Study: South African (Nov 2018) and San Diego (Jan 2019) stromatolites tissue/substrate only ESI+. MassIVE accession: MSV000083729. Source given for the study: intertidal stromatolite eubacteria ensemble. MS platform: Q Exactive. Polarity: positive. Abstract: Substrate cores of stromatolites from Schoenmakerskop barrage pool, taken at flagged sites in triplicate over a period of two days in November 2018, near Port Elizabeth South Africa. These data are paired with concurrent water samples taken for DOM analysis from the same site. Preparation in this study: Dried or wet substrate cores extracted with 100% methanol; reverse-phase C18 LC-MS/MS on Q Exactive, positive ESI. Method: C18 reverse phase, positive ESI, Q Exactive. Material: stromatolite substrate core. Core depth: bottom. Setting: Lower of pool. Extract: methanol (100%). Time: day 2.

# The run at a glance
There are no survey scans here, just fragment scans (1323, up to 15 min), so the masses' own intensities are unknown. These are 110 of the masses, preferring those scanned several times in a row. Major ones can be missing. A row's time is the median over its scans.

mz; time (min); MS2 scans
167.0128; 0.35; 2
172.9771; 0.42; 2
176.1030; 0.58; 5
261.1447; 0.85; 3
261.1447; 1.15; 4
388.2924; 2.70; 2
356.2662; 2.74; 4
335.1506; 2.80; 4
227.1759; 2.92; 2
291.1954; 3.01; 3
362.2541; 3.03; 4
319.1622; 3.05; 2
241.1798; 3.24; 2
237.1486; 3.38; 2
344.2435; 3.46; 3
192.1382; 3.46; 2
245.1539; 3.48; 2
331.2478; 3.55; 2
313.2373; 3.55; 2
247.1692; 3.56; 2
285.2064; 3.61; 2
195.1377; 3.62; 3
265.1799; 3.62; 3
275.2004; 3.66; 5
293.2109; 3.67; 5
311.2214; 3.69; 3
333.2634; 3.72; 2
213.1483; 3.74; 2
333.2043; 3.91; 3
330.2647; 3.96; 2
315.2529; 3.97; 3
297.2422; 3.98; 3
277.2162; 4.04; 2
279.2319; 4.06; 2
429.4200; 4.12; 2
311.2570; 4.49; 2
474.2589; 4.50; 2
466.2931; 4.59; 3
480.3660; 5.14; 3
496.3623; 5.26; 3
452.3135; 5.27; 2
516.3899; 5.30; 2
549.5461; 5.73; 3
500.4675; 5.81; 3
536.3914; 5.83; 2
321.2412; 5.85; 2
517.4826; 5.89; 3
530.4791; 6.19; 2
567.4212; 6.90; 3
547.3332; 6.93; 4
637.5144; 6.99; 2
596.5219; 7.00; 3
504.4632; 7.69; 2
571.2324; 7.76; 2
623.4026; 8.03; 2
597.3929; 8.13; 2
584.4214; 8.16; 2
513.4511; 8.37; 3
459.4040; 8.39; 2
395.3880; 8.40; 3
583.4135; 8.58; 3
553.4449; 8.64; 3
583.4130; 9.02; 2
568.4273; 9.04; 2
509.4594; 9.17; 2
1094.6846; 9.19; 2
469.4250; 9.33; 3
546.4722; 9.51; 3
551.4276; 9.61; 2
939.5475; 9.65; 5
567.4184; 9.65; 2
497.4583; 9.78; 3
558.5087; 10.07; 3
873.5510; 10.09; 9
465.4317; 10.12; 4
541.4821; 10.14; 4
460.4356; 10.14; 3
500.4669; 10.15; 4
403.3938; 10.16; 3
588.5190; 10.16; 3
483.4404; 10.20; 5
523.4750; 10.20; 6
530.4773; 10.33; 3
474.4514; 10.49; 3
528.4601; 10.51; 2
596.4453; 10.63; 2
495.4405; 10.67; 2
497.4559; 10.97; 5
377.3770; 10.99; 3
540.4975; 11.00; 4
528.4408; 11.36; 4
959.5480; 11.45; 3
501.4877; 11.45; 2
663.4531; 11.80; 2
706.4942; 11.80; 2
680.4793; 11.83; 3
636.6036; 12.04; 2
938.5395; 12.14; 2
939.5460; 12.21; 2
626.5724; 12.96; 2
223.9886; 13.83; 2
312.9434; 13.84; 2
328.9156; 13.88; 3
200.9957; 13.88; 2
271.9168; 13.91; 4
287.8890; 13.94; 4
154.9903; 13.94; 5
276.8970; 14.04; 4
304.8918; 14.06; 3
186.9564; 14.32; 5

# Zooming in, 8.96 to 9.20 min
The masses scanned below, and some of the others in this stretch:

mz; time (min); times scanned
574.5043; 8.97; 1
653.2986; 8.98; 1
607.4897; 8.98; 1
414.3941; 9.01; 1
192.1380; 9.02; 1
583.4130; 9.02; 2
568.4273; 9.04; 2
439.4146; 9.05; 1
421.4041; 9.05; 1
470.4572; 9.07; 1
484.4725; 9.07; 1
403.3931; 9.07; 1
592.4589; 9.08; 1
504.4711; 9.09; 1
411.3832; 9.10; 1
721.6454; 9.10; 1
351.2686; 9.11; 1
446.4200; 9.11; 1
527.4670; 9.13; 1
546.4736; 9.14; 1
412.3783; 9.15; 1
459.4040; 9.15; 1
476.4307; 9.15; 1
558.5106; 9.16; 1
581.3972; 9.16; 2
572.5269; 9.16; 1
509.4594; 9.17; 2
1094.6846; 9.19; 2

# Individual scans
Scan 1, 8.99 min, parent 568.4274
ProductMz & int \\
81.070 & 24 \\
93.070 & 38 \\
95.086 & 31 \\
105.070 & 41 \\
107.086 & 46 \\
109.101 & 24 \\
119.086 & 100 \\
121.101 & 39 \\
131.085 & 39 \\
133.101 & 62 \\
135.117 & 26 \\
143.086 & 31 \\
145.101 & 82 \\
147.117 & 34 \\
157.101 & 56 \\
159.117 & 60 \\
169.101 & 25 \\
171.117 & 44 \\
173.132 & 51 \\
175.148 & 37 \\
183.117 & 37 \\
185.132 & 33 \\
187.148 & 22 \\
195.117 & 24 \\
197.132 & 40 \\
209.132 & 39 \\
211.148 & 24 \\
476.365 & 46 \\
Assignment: Tentative formulas, best first: C36H59NO2P+, score 0.15. Fragments with one fitting formula: 173.132 C13H17+, 171.117 C13H15+, 169.101 C13H13+, 159.117 C12H15+, 157.101 C12H13+, 147.117 C11H15+, 145.101 C11H13+, 143.086 C11H11+, 135.117 C10H15+, 133.101 C10H13+, 131.085 C10H11+, 119.086 C9H11+, 109.101 C8H13+, 107.086 C8H11+, 105.070 C8H9+, 95.086 C7H11+, 93.070 C7H9+, 81.070 C6H9+.

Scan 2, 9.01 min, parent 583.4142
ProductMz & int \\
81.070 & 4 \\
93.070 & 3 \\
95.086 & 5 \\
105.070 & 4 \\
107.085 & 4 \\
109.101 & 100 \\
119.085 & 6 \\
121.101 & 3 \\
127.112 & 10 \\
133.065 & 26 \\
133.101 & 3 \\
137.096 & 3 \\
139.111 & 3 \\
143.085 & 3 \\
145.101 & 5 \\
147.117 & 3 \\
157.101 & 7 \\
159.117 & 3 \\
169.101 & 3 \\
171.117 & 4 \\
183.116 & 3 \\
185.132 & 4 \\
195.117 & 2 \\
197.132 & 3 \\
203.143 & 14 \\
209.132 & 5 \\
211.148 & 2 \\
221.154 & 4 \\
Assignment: Composition C40H55O3+; not identified further.
Peak assignments: 209.132 C16H17+ | 203.143 C14H19O+ | 157.101 C12H13+ | 145.101 C11H13+ | 133.065 C9H9O+ | 127.112 C8H15O+ | 119.085 C9H11+ | 109.101 C8H13+ | 95.086 C7H11+ | 81.070 C6H9+

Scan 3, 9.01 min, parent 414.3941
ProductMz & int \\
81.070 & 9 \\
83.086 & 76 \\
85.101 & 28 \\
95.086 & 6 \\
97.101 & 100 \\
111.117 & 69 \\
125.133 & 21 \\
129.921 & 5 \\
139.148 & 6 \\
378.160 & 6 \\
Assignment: Composition C25H52NO3+; not identified further.
Peak assignments: 139.148 C10H19+ | 125.133 C9H17+ | 111.117 C8H15+ | 97.101 C7H13+ | 95.086 C7H11+ | 85.101 C6H13+ | 83.086 C6H11+ | 81.070 C6H9+

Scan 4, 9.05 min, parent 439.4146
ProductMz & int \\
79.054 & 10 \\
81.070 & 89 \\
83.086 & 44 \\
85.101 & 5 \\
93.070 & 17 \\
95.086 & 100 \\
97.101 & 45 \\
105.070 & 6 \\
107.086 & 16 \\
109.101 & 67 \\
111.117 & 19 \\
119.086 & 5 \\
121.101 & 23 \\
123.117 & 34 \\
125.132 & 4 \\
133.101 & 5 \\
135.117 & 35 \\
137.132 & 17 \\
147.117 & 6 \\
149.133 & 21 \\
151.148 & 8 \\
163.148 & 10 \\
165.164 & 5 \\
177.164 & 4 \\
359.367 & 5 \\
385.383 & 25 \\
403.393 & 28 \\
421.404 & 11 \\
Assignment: Composition C28H55O3+; not identified further.
Peak assignments: 421.404 C28H53O2+ | 403.393 C28H51O+ | 385.383 C28H49+ | 359.367 C26H47+ | 177.164 C13H21+ | 165.164 C12H21+ | 163.148 C12H19+ | 151.148 C11H19+ | 149.133 C11H17+ | 147.117 C11H15+ | 137.132 C10H17+ | 135.117 C10H15+ | 133.101 C10H13+ | 125.132 C9H17+ | 123.117 C9H15+ | 119.086 C9H11+ | 111.117 C8H15+ | 109.101 C8H13+ | 107.086 C8H11+ | 105.070 C8H9+ | 97.101 C7H13+ | 95.086 C7H11+ | 93.070 C7H9+ | 85.101 C6H13+ | 83.086 C6H11+ | 81.070 C6H9+ | 79.054 C6H7+

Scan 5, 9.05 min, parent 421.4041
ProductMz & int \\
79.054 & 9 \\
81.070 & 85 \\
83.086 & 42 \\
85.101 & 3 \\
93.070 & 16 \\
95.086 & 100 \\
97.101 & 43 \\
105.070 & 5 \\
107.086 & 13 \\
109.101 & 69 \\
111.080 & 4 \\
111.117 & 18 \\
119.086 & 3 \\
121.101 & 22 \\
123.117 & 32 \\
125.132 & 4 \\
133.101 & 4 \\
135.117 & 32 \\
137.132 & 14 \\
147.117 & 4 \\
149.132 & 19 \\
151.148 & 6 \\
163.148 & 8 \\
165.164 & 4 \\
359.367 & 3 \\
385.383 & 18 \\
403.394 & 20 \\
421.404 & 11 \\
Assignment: Composition C28H53O2+; not identified further.
Peak assignments: 421.404 C28H53O2+ precursor | 403.394 C28H51O+ | 385.383 C28H49+ | 163.148 C12H19+ | 151.148 C11H19+ | 149.132 C11H17+ | 137.132 C10H17+ | 135.117 C10H15+ | 123.117 C9H15+ | 111.117 C8H15+ | 109.101 C8H13+ | 107.086 C8H11+ | 105.070 C8H9+ | 97.101 C7H13+ | 95.086 C7H11+ | 93.070 C7H9+ | 83.086 C6H11+ | 81.070 C6H9+ | 79.054 C6H7+

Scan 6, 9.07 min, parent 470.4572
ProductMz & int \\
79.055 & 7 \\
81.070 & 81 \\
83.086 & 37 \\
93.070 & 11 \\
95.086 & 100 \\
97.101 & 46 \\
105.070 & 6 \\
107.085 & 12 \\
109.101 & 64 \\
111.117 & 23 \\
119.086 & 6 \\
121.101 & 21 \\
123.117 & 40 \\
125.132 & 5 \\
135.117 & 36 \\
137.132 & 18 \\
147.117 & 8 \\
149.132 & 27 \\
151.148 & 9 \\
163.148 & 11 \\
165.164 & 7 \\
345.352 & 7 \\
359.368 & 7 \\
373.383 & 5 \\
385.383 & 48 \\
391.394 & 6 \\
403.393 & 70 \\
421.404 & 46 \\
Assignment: Best ion formula, uncertain: C29H60NO3+.
Peak assignments: 421.404 C28H53O2+ | 403.393 C28H51O+ | 391.394 C27H51O+ | 385.383 C28H49+ | 373.383 C27H49+ | 359.368 C26H47+ | 165.164 C12H21+ | 163.148 C12H19+ | 151.148 C11H19+ | 149.132 C11H17+ | 147.117 C11H15+ | 137.132 C10H17+ | 135.117 C10H15+ | 125.132 C9H17+ | 123.117 C9H15+ | 119.086 C9H11+ | 111.117 C8H15+ | 109.101 C8H13+ | 107.085 C8H11+ | 105.070 C8H9+ | 97.101 C7H13+ | 95.086 C7H11+ | 93.070 C7H9+ | 83.086 C6H11+ | 81.070 C6H9+ | 79.055 C6H7+

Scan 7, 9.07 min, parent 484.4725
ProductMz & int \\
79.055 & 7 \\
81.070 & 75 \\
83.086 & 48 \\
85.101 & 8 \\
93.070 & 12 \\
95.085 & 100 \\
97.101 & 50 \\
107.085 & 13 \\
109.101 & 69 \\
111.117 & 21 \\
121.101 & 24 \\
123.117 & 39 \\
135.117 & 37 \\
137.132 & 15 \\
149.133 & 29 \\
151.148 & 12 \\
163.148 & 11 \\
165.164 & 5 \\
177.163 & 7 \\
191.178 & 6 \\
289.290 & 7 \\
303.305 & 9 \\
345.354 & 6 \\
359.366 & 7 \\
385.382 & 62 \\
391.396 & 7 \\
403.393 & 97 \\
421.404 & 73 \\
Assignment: Ion C30H62NO3+, likely [M+NH4]+ of C30H58O3; structure open. Class: Fatty Acyls.
Peak assignments: 421.404 C28H53O2+ | 403.393 C28H51O+ | 385.382 C28H49+ | 191.178 C14H23+ | 177.163 C13H21+ | 165.164 C12H21+ | 163.148 C12H19+ | 151.148 C11H19+ | 149.133 C11H17+ | 137.132 C10H17+ | 135.117 C10H15+ | 123.117 C9H15+ | 111.117 C8H15+ | 109.101 C8H13+ | 107.085 C8H11+ | 97.101 C7H13+ | 95.085 C7H11+ | 93.070 C7H9+ | 85.101 C6H13+ | 83.086 C6H11+ | 81.070 C6H9+ | 79.055 C6H7+

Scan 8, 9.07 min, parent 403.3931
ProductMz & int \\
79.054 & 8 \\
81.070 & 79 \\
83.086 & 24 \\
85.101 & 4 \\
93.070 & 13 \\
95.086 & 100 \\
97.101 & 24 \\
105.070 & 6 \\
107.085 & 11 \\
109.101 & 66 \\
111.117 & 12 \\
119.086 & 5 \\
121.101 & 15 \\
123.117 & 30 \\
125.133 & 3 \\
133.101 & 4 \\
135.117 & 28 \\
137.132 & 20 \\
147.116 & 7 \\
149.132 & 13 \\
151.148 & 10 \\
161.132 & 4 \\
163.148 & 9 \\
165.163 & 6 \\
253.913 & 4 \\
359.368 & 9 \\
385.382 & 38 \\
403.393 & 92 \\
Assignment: Composition C28H51O+; not identified further.
Peak assignments: 403.393 C28H51O+ precursor | 385.382 C28H49+ | 359.368 C26H47+ | 165.163 C12H21+ | 163.148 C12H19+ | 161.132 C12H17+ | 151.148 C11H19+ | 149.132 C11H17+ | 147.116 C11H15+ | 137.132 C10H17+ | 135.117 C10H15+ | 133.101 C10H13+ | 123.117 C9H15+ | 119.086 C9H11+ | 111.117 C8H15+ | 109.101 C8H13+ | 107.085 C8H11+ | 105.070 C8H9+ | 97.101 C7H13+ | 95.086 C7H11+ | 93.070 C7H9+ | 85.101 C6H13+ | 83.086 C6H11+ | 81.070 C6H9+ | 79.054 C6H7+

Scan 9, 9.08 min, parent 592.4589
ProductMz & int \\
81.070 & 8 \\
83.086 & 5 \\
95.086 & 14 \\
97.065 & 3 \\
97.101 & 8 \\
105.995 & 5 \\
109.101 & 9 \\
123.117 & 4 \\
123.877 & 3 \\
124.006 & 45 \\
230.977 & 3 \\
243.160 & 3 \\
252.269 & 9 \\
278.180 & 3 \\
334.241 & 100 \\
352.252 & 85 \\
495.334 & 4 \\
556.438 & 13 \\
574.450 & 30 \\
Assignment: Ion C32H66NO6S+, likely [M+H]+ of C32H65NO6S; structure open. Class: Fatty Acyls.
Peak assignments: 574.450 C32H64NO5S+ | 556.438 C32H62NO4S+ | 352.252 C17H38NO4S+ | 334.241 C17H36NO3S+ | 252.269 C17H34N+ | 124.006 C2H6NO3S+ | 109.101 C8H13+ | 105.995 C2H4NO2S+ | 97.101 C7H13+ | 95.086 C7H11+ | 83.086 C6H11+ | 81.070 C6H9+
Ranked candidates for C32H65NO6S [M+H]+: CC(C)CCCCCCCCCCCC(O)C(CS(=O)(=O)O)NC(=O)C(O)CCCCCCCCCCC(C)C (0.19) | CCCCCCCCCCCCCCC(O)C(CS(=O)(=O)O)NC(=O)C(O)CCCCCCCCCCCCC (0.03) | not listed (0.78)

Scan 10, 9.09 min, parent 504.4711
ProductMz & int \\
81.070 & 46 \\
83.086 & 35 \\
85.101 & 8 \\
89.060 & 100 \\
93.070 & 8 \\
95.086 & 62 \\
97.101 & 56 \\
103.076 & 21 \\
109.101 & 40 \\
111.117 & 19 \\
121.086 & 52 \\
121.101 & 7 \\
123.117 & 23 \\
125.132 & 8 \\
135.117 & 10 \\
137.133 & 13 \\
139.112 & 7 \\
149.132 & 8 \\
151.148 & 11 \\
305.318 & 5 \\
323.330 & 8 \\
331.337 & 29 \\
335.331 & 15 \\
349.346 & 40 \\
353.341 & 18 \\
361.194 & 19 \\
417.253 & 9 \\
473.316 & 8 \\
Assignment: Fragments with one fitting formula: 151.148 C11H19+, 149.132 C11H17+, 139.112 C9H15O+, 137.133 C10H17+, 135.117 C10H15+, 125.132 C9H17+, 123.117 C9H15+, 111.117 C8H15+, 109.101 C8H13+, 103.076 C5H11O2+, 97.101 C7H13+, 95.086 C7H11+, 93.070 C7H9+, 89.060 C4H9O2+, 85.101 C6H13+, 83.086 C6H11+, 81.070 C6H9+.

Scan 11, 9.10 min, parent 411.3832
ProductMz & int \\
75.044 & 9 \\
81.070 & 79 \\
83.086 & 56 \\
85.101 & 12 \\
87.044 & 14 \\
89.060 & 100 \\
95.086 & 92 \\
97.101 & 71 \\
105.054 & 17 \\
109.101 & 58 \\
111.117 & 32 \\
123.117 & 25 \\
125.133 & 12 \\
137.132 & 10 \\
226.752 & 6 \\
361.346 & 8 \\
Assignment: Composition C26H51O3+; not identified further.
Peak assignments: 361.346 C25H45O+ | 137.132 C10H17+ | 125.133 C9H17+ | 123.117 C9H15+ | 111.117 C8H15+ | 109.101 C8H13+ | 105.054 C4H9O3+ | 97.101 C7H13+ | 95.086 C7H11+ | 87.044 C4H7O2+ | 85.101 C6H13+ | 83.086 C6H11+ | 81.070 C6H9+ | 75.044 C3H7O2+

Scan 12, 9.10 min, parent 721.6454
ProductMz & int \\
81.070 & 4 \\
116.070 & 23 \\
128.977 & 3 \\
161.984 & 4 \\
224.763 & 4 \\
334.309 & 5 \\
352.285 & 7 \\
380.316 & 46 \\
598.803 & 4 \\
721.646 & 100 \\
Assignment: Tentative formulas, best first: C44H85N2O5+, score 0.76. Under C44H85N2O5+: fragments: 380.316 C23H42NO3+, 352.285 C21H38NO3+, 334.309 C22H40NO+, 116.070 C5H10NO2+, 81.070 C6H9+.

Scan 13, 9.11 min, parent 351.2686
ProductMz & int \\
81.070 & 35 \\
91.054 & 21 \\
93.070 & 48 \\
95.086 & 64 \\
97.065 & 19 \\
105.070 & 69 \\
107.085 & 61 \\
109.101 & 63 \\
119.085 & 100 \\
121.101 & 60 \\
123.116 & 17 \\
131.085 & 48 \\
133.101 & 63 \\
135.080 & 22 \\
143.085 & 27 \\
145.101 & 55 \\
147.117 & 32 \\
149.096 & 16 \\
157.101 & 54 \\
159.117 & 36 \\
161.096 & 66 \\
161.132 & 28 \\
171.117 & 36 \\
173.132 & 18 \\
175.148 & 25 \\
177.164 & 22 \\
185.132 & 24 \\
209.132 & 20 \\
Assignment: Composition C25H35O+; not identified further.
Peak assignments: 209.132 C16H17+ | 185.132 C14H17+ | 177.164 C13H21+ | 175.148 C13H19+ | 173.132 C13H17+ | 171.117 C13H15+ | 161.132 C12H17+ | 161.096 C11H13O+ | 159.117 C12H15+ | 157.101 C12H13+ | 149.096 C10H13O+ | 147.117 C11H15+ | 145.101 C11H13+ | 143.085 C11H11+ | 135.080 C9H11O+ | 133.101 C10H13+ | 131.085 C10H11+ | 123.116 C9H15+ | 119.085 C9H11+ | 109.101 C8H13+ | 107.085 C8H11+ | 105.070 C8H9+ | 97.065 C6H9O+ | 95.086 C7H11+ | 93.070 C7H9+ | 91.054 C7H7+ | 81.070 C6H9+

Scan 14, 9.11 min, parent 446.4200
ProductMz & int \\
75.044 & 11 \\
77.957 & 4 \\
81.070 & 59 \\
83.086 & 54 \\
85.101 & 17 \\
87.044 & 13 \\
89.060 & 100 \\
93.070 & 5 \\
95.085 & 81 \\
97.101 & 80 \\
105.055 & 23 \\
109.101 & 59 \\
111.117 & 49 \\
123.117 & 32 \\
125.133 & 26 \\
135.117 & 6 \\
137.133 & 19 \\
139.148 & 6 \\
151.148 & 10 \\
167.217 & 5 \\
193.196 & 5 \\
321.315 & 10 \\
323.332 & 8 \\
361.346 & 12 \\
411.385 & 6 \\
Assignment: Ion C26H56NO4+, likely [M+NH4]+ of C26H52O4; structure open.
Peak assignments: 361.346 C25H45O+ | 193.196 C14H25+ | 151.148 C11H19+ | 139.148 C10H19+ | 137.133 C10H17+ | 135.117 C10H15+ | 125.133 C9H17+ | 123.117 C9H15+ | 111.117 C8H15+ | 109.101 C8H13+ | 105.055 C4H9O3+ | 97.101 C7H13+ | 95.085 C7H11+ | 93.070 C7H9+ | 87.044 C4H7O2+ | 85.101 C6H13+ | 83.086 C6H11+ | 81.070 C6H9+ | 75.044 C3H7O2+

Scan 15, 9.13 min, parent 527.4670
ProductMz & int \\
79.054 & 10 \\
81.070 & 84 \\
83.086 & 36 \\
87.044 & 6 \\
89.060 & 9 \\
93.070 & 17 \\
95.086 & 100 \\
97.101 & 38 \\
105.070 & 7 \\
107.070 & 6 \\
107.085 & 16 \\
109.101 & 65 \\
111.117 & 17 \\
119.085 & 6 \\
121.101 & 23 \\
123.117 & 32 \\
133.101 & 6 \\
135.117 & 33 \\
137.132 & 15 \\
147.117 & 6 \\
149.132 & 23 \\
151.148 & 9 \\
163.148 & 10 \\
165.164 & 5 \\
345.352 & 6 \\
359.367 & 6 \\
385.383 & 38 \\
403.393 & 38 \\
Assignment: Ion C32H63O5+, likely [M+H]+ of C32H62O5; structure open.
Peak assignments: 165.164 C12H21+ | 163.148 C12H19+ | 151.148 C11H19+ | 149.132 C11H17+ | 147.117 C11H15+ | 137.132 C10H17+ | 135.117 C10H15+ | 133.101 C10H13+ | 123.117 C9H15+ | 119.085 C9H11+ | 111.117 C8H15+ | 109.101 C8H13+ | 107.085 C8H11+ | 107.070 C4H11O3+ | 105.070 C8H9+ | 97.101 C7H13+ | 95.086 C7H11+ | 93.070 C7H9+ | 87.044 C4H7O2+ | 83.086 C6H11+ | 81.070 C6H9+ | 79.054 C6H7+

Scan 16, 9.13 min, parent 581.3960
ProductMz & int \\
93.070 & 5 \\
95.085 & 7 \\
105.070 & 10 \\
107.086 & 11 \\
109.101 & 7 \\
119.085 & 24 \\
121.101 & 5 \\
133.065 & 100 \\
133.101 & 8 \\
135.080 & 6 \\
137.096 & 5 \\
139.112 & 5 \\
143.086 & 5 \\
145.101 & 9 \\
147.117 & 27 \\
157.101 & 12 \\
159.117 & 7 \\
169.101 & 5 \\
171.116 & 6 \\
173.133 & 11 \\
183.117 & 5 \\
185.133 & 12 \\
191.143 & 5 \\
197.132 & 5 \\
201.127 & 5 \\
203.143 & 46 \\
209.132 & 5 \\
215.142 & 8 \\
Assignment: Composition C40H53O3+; not identified further.
Peak assignments: 215.142 C15H19O+ | 209.132 C16H17+ | 203.143 C14H19O+ | 201.127 C14H17O+ | 197.132 C15H17+ | 191.143 C13H19O+ | 185.133 C14H17+ | 183.117 C14H15+ | 173.133 C13H17+ | 171.116 C13H15+ | 169.101 C13H13+ | 159.117 C12H15+ | 157.101 C12H13+ | 147.117 C11H15+ | 145.101 C11H13+ | 143.086 C11H11+ | 139.112 C9H15O+ | 137.096 C9H13O+ | 135.080 C9H11O+ | 133.101 C10H13+ | 133.065 C9H9O+ | 119.085 C9H11+ | 109.101 C8H13+ | 107.086 C8H11+ | 105.070 C8H9+ | 95.085 C7H11+ | 93.070 C7H9+

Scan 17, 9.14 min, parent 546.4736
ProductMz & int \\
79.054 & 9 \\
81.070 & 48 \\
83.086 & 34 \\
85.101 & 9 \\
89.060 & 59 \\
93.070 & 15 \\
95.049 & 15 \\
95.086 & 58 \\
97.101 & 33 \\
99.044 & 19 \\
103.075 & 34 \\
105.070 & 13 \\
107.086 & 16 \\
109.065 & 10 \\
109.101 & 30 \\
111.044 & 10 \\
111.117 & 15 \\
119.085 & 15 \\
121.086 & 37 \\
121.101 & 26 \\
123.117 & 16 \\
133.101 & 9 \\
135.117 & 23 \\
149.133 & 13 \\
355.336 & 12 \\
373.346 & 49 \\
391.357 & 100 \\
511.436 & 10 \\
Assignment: Tentative formulas, best first: C31H64NO6+, score 0.61. If right, neutral C31H60O6, [M+NH4]+. Under C31H64NO6+: peaks explained: 511.436 C31H59O5+, 149.133 C11H17+, 135.117 C10H15+, 133.101 C10H13+, 123.117 C9H15+, 119.085 C9H11+, 111.117 C8H15+, 111.044 C6H7O2+, 109.101 C8H13+, 109.065 C7H9O+, 107.086 C8H11+, 105.070 C8H9+, 103.075 C5H11O2+, 99.044 C5H7O2+, 97.101 C7H13+, 95.086 C7H11+, 95.049 C6H7O+, 93.070 C7H9+, 85.101 C6H13+, 83.086 C6H11+, 81.070 C6H9+, 79.054 C6H7+. Neutral losses: H2O + NH3 to 511.436.

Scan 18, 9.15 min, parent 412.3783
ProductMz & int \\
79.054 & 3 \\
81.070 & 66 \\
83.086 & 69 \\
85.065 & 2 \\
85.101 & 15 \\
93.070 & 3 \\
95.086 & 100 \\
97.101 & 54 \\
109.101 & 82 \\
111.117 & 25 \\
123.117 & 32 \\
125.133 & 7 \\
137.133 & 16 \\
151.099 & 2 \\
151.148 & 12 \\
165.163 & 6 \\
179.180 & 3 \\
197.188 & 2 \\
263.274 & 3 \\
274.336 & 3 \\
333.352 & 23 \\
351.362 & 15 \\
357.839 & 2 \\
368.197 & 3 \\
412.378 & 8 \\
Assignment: Composition C25H50NO3+; not identified further. Class: Fatty Acyls.
Peak assignments: 412.378 C25H50NO3+ precursor | 351.362 C24H47O+ | 333.352 C24H45+ | 165.163 C12H21+ | 151.148 C11H19+ | 137.133 C10H17+ | 125.133 C9H17+ | 123.117 C9H15+ | 111.117 C8H15+ | 109.101 C8H13+ | 97.101 C7H13+ | 95.086 C7H11+ | 85.101 C6H13+ | 83.086 C6H11+ | 81.070 C6H9+

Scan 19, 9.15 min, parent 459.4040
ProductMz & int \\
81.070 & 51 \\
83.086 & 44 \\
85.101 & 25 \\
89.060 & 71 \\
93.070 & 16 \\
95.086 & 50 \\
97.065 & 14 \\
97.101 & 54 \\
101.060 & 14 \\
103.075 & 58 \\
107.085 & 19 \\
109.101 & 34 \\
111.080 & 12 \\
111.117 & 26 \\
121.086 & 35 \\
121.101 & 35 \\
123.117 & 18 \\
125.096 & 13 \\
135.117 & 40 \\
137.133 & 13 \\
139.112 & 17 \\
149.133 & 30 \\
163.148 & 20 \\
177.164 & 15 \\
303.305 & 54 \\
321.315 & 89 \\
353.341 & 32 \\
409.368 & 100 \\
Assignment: Tentative formulas, best first: C27H55O5+, score 0.72. If right, neutral C27H54O5, [M+H]+. Under C27H55O5+: assigned ions: 409.368 C26H49O3+, 353.341 C23H45O2+, 177.164 C13H21+, 163.148 C12H19+, 149.133 C11H17+, 139.112 C9H15O+, 137.133 C10H17+, 135.117 C10H15+, 125.096 C8H13O+, 123.117 C9H15+, 111.117 C8H15+, 111.080 C7H11O+, 109.101 C8H13+, 107.085 C8H11+, 103.075 C5H11O2+, 101.060 C5H9O2+, 97.101 C7H13+, 97.065 C6H9O+, 95.086 C7H11+, 93.070 C7H9+, 85.101 C6H13+, 83.086 C6H11+, 81.070 C6H9+.

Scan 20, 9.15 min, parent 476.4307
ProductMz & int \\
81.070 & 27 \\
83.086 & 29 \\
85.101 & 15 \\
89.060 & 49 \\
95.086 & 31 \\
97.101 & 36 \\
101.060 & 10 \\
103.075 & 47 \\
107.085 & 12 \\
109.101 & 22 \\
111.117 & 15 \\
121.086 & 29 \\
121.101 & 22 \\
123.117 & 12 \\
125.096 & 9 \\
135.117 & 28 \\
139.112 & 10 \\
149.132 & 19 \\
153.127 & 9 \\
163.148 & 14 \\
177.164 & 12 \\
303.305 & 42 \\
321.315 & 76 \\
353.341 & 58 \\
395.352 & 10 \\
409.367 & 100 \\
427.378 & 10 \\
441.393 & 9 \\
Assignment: Tentative formulas, best first: C27H58NO5+, score 0.45. Fragments with one fitting formula: 163.148 C12H19+, 153.127 C10H17O+, 149.132 C11H17+, 139.112 C9H15O+, 135.117 C10H15+, 125.096 C8H13O+, 123.117 C9H15+, 111.117 C8H15+, 109.101 C8H13+, 107.085 C8H11+, 103.075 C5H11O2+, 101.060 C5H9O2+, 97.101 C7H13+, 95.086 C7H11+, 89.060 C4H9O2+, 85.101 C6H13+, 83.086 C6H11+, 81.070 C6H9+.

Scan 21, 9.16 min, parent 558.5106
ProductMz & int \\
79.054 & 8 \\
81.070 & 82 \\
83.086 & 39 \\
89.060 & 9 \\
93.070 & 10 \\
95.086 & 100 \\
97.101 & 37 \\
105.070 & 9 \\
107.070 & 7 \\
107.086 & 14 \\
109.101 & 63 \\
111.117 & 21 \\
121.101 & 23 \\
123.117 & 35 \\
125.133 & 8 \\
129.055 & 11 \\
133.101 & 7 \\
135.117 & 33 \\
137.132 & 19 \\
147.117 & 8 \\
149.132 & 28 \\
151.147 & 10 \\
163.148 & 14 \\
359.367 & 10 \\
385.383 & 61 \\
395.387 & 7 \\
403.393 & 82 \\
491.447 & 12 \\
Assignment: Ion C33H68NO5+, likely [M+NH4]+ of C33H64O5; structure open.
Peak assignments: 491.447 C32H59O3+ | 395.387 C26H51O2+ | 163.148 C12H19+ | 151.147 C11H19+ | 149.132 C11H17+ | 147.117 C11H15+ | 137.132 C10H17+ | 135.117 C10H15+ | 133.101 C10H13+ | 129.055 C6H9O3+ | 125.133 C9H17+ | 123.117 C9H15+ | 111.117 C8H15+ | 109.101 C8H13+ | 107.086 C8H11+ | 107.070 C4H11O3+ | 105.070 C8H9+ | 97.101 C7H13+ | 95.086 C7H11+ | 93.070 C7H9+ | 83.086 C6H11+ | 81.070 C6H9+ | 79.054 C6H7+

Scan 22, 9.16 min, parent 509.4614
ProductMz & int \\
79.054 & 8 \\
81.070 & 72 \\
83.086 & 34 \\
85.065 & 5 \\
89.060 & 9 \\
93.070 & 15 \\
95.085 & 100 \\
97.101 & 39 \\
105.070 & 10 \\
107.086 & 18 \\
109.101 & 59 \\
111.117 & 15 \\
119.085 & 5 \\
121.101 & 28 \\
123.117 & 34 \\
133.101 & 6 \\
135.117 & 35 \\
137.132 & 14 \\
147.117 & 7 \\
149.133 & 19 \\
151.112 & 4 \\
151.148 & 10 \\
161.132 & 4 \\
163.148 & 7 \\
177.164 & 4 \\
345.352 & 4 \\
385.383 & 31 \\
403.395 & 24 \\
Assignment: Fragments with one fitting formula: 163.148 C12H19+, 151.148 C11H19+, 149.133 C11H17+, 147.117 C11H15+, 137.132 C10H17+, 135.117 C10H15+, 133.101 C10H13+, 123.117 C9H15+, 111.117 C8H15+, 109.101 C8H13+, 107.086 C8H11+, 105.070 C8H9+, 97.101 C7H13+, 95.085 C7H11+, 93.070 C7H9+, 89.060 C4H9O2+, 83.086 C6H11+, 81.070 C6H9+, 79.054 C6H7+.

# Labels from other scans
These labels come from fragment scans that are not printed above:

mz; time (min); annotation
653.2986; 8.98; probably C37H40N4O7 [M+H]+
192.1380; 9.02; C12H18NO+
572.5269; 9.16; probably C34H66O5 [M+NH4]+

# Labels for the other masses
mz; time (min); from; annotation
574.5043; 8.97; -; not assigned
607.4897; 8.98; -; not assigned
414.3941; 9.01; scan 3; C25H52NO3+
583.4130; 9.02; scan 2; C40H55O3+
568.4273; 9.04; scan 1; not assigned
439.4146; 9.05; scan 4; C28H55O3+
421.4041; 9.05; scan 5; C28H53O2+
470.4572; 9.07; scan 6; tentatively C29H60NO3+
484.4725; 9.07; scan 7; probably C30H58O3 [M+NH4]+
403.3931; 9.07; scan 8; C28H51O+
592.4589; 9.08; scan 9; probably C32H65NO6S [M+H]+
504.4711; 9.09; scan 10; not assigned
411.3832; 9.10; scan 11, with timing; probably [M+H-H2O]+ of the molecule that gives 446.4200 (C26H52O4)
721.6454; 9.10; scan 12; not assigned
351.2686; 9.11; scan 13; C25H35O+
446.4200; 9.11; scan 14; probably C26H52O4 [M+NH4]+
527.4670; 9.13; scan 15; probably C32H62O5 [M+H]+
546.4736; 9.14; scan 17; not assigned
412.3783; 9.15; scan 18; C25H50NO3+
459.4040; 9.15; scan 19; not assigned
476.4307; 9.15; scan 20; not assigned
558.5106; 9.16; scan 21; probably C33H64O5 [M+NH4]+
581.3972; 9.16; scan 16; C40H53O3+
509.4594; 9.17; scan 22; not assigned
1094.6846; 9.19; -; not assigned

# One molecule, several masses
- At 9.11 min, 2 masses probably come from one molecule, C26H52O4: 446.4200 [M+NH4]+ and 411.3832 [M+H-H2O]+.